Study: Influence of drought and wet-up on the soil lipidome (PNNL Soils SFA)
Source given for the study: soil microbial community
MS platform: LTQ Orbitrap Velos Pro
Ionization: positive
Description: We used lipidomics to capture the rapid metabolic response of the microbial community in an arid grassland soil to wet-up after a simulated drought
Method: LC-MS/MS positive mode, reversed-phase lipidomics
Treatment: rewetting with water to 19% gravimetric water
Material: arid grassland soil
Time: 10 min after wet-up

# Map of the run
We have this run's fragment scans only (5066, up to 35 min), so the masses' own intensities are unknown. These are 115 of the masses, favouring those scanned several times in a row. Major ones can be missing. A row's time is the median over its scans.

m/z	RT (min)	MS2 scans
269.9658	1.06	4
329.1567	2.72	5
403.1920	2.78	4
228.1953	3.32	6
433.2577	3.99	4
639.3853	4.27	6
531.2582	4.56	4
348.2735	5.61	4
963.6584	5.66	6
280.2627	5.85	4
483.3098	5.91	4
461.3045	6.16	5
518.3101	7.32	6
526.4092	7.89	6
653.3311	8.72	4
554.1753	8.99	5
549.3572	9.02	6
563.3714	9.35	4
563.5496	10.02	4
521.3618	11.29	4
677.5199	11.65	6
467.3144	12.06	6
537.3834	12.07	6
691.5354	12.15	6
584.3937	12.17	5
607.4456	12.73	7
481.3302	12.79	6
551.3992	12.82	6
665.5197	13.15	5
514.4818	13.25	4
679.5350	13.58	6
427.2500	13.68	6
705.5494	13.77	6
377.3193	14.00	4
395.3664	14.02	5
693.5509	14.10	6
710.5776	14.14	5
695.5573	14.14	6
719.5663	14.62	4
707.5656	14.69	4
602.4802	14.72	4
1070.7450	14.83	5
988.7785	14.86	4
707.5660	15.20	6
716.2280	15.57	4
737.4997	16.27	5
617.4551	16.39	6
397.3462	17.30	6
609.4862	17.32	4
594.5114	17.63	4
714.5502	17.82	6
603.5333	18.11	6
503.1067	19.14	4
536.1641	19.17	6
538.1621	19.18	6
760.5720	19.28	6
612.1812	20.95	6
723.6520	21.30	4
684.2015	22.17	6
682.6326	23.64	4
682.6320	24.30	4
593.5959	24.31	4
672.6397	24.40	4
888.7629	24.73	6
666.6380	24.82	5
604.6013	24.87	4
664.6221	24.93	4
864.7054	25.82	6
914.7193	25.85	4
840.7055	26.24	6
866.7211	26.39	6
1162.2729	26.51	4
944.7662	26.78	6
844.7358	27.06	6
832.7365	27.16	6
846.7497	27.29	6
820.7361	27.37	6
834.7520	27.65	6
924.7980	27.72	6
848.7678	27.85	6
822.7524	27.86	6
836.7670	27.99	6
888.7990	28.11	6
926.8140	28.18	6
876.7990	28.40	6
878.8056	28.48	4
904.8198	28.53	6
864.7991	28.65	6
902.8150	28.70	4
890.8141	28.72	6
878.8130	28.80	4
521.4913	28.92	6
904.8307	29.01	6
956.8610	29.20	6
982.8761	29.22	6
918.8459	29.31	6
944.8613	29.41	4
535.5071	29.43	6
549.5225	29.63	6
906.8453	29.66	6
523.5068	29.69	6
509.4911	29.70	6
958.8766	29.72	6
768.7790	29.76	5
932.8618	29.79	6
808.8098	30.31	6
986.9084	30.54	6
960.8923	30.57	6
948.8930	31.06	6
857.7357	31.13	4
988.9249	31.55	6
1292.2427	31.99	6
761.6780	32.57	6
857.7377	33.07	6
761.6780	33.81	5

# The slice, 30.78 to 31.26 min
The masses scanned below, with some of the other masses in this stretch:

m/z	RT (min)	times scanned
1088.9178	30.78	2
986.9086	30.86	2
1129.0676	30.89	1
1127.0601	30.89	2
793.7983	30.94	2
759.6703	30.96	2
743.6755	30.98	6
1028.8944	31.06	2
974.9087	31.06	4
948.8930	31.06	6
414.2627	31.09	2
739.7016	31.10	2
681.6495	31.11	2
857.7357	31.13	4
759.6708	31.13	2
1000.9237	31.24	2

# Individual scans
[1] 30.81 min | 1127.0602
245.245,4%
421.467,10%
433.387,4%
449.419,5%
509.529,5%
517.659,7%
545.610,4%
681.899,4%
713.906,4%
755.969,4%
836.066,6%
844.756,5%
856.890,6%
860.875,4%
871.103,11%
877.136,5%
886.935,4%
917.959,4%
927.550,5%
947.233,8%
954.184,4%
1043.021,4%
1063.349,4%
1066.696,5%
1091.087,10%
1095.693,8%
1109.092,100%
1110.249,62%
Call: Ion formula probably C73H140NO6+. This scan alone may not settle the call.

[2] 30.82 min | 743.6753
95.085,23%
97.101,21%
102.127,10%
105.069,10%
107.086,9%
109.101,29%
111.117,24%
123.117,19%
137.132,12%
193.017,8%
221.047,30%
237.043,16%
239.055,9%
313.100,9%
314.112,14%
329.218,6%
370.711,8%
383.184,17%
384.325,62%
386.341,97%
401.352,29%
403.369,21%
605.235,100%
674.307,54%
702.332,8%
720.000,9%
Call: By mass alone: 137.132 C10H17+, 123.117 C9H15+, 111.117 C8H15+, 109.101 C8H13+, 107.086 C8H11+, 105.069 C8H9+, 102.127 C6H16N+, 97.101 C7H13+, 95.085 C7H11+.

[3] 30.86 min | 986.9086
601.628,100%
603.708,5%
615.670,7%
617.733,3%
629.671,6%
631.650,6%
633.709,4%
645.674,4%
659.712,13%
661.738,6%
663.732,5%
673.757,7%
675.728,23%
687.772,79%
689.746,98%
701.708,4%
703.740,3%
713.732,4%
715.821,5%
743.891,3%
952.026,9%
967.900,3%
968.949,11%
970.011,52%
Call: C63H120NO6+; most likely C63H116O6 as [M+NH4]+. No structure assigned.

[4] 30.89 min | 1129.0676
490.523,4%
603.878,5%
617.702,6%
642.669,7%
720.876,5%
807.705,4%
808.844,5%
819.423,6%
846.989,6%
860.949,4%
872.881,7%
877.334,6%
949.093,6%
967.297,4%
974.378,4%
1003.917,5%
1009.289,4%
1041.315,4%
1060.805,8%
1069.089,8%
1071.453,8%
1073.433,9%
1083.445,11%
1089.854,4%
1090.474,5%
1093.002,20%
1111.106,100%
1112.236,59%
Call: Ion formula probably C73H140NO6+. The selected precursor is its M+2 isotope peak.

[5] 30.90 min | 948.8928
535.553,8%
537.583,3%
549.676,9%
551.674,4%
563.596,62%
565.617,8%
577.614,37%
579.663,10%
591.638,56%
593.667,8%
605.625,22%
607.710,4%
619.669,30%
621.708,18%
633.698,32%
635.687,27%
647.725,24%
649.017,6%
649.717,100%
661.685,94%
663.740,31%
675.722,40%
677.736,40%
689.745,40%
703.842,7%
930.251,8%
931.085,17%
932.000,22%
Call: Ion formula probably C60H118NO6+.

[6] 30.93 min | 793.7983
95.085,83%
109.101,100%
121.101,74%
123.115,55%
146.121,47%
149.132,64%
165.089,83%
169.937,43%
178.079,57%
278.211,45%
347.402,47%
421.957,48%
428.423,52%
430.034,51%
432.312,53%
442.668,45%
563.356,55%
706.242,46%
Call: Ion formula probably C52H105O4+. This scan alone may not settle the call.

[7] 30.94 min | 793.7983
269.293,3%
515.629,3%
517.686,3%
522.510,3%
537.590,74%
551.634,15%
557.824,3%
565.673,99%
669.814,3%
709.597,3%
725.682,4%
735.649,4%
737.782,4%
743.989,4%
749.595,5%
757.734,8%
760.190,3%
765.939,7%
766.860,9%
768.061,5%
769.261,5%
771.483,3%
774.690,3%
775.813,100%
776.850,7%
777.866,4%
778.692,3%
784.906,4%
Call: Ion formula probably C52H105O4+. This scan alone may not settle the call.

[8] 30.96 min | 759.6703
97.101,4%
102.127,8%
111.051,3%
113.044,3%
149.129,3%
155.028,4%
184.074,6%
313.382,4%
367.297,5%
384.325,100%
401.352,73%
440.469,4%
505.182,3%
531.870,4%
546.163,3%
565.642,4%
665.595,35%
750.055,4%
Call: Tentative formulas, best first: C44H92N2O5P+ 0.14.

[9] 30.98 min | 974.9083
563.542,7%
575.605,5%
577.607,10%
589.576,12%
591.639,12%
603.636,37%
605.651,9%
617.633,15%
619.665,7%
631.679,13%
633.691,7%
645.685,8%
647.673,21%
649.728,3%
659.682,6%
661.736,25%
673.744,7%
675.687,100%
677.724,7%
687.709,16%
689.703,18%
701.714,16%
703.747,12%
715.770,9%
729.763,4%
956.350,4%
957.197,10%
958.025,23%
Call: Ion formula probably C62H120NO6+.

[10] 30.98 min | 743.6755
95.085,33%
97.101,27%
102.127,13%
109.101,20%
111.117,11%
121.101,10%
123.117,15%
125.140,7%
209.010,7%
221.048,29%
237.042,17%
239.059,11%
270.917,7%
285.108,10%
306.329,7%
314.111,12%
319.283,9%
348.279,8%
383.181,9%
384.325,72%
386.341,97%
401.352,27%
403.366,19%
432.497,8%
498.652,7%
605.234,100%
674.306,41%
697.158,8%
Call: Ion formula probably C49H88N2NaO+. This scan alone may not settle the call.
Assigned peaks: 95.085 C7H11+; 97.101 C7H13+; 102.127 C6H16N+; 109.101 C8H13+; 111.117 C8H15+; 121.101 C9H13+; 123.117 C9H15+; 384.325 C26H42NO+; 386.341 C26H44NO+; 401.352 C26H45N2O+

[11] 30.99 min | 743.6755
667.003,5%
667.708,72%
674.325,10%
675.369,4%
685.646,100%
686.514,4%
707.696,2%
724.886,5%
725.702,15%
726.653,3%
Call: Ion formula probably C49H88N2NaO+. This scan alone may not settle the call.
Assigned peaks: 685.646 C47H84NNa+•

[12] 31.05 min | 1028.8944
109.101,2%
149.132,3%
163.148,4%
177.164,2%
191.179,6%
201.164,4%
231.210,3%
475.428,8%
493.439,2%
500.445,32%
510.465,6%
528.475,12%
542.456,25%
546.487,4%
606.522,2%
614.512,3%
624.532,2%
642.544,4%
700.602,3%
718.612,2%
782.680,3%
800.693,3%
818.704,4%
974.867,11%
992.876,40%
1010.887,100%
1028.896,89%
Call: Mass differences fit H2O to 1010.887, 2 H2O to 992.876, 3 H2O to 974.867.

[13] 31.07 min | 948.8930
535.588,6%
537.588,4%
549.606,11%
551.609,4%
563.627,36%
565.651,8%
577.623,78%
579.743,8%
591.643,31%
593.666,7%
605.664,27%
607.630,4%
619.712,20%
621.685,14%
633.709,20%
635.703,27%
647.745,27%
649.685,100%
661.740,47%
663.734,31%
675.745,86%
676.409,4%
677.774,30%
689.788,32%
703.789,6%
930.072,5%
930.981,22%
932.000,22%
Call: C60H118NO6+; most likely C60H114O6 as [M+NH4]+. No structure assigned.

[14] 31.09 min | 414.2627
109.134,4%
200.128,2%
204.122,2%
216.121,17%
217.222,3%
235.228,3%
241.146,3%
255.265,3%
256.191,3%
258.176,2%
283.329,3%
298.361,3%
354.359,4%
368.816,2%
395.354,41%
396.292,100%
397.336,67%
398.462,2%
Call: Composition C25H36NO4+; not identified further. This scan alone may not settle the call. Much of the strong signal is not assigned to this ion.

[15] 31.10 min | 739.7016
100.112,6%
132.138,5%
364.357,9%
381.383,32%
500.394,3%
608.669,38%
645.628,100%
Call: Tentative formulas, best first: C44H91N4O4+ 0.16. By mass alone: 100.112 C6H14N+.

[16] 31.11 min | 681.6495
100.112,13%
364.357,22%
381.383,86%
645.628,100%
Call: [M+H]+ of C42H84N2O4; a weak lead is CCCCCCC(O)CCCCCCCCCCC(=O)NCCCCCCNC(=O)CCCCCCCCCCC(O)CCCCCC or something close to it. Class: Fatty Acyls.
Assigned peaks: 100.112 C6H14N+; 364.357 C24H46NO+; 381.383 C24H49N2O+; 645.628 C42H81N2O2+ (2 H2O lost)

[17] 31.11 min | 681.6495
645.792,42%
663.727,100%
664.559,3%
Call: Likely inorganic or metal-containing ion.

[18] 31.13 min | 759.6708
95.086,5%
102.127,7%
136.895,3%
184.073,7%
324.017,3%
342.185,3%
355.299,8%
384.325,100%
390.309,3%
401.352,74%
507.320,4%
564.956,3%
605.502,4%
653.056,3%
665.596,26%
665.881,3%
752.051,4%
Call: Tentative formulas, best first: C44H92N2O5P+ 0.12; C46H87N4O4+ 0.11. By mass alone: 102.127 C6H16N+.

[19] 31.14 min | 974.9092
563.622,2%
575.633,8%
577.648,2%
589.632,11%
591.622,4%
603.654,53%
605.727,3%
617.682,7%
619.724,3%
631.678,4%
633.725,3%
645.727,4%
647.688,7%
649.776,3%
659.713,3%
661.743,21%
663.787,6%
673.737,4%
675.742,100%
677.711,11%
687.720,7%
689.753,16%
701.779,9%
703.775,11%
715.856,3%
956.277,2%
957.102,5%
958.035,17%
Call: Ion formula probably C62H120NO6+.

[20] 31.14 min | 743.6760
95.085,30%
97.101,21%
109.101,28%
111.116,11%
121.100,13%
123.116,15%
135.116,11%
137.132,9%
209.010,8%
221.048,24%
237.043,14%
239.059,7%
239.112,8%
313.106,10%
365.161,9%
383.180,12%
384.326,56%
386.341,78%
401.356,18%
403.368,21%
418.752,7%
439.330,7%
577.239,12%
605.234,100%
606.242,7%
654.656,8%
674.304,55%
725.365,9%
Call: Ion formula probably C49H88N2NaO+. This scan alone may not settle the call.
Assigned peaks: 95.085 C7H11+; 97.101 C7H13+; 109.101 C8H13+; 111.116 C8H15+; 121.100 C9H13+; 123.116 C9H15+; 135.116 C10H15+; 137.132 C10H17+; 384.326 C26H42NO+; 386.341 C26H44NO+; 403.368 C26H47N2O+; 654.656 C45H84NO+ (C4H4NNa lost)

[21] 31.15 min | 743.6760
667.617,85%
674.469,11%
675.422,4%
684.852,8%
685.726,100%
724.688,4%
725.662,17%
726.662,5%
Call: Composition C49H88N2NaO+; not identified further. This scan alone may not settle the call.

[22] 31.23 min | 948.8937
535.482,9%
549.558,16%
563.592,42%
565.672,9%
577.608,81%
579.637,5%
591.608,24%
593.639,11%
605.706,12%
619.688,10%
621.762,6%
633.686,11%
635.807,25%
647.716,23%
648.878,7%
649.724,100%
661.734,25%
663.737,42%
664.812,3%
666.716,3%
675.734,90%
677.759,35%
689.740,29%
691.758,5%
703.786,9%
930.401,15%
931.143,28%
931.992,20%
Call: Ion formula probably C60H118NO6+.

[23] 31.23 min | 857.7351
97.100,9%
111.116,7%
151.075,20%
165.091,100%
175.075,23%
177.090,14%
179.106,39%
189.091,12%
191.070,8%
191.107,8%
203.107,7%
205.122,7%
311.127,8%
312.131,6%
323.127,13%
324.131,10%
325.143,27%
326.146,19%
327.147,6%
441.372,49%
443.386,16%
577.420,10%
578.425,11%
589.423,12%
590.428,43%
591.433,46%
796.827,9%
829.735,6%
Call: By mass alone: 111.116 C8H15+, 97.100 C7H13+.

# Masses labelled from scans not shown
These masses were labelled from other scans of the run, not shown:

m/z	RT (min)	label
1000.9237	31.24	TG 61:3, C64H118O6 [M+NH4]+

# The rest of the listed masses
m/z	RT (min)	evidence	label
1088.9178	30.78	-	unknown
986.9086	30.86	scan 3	probably C63H116O6 [M+NH4]+
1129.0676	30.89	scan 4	perhaps an isotope peak of C73H140NO6+
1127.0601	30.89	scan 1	tentatively C73H140NO6+
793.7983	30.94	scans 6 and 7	tentatively C52H105O4+
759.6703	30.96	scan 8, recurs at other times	unknown (perhaps background, or a peak's tail)
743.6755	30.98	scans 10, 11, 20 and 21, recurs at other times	tentatively C49H88N2NaO+ (perhaps background, or a peak's tail)
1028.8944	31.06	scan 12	unknown
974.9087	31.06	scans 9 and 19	tentatively C62H120NO6+
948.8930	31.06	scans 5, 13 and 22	probably C60H114O6 [M+NH4]+
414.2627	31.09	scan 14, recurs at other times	probably C25H36NO4+ (the spectrum may be mixed) (perhaps background, or a peak's tail)
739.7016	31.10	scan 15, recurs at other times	unknown (perhaps background, or a peak's tail)
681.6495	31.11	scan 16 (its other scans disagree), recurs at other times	tentatively CCCCCCC(O)CCCCCCCCCCC(=O)NCCCCCCNC(=O)CCCCCCCCCCC(O)CCCCCC or an isomer, C42H84N2O4 [M+H]+, usually a lab contaminant (perhaps background, or a peak's tail)
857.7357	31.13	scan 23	unknown
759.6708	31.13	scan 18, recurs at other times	unknown (perhaps background, or a peak's tail)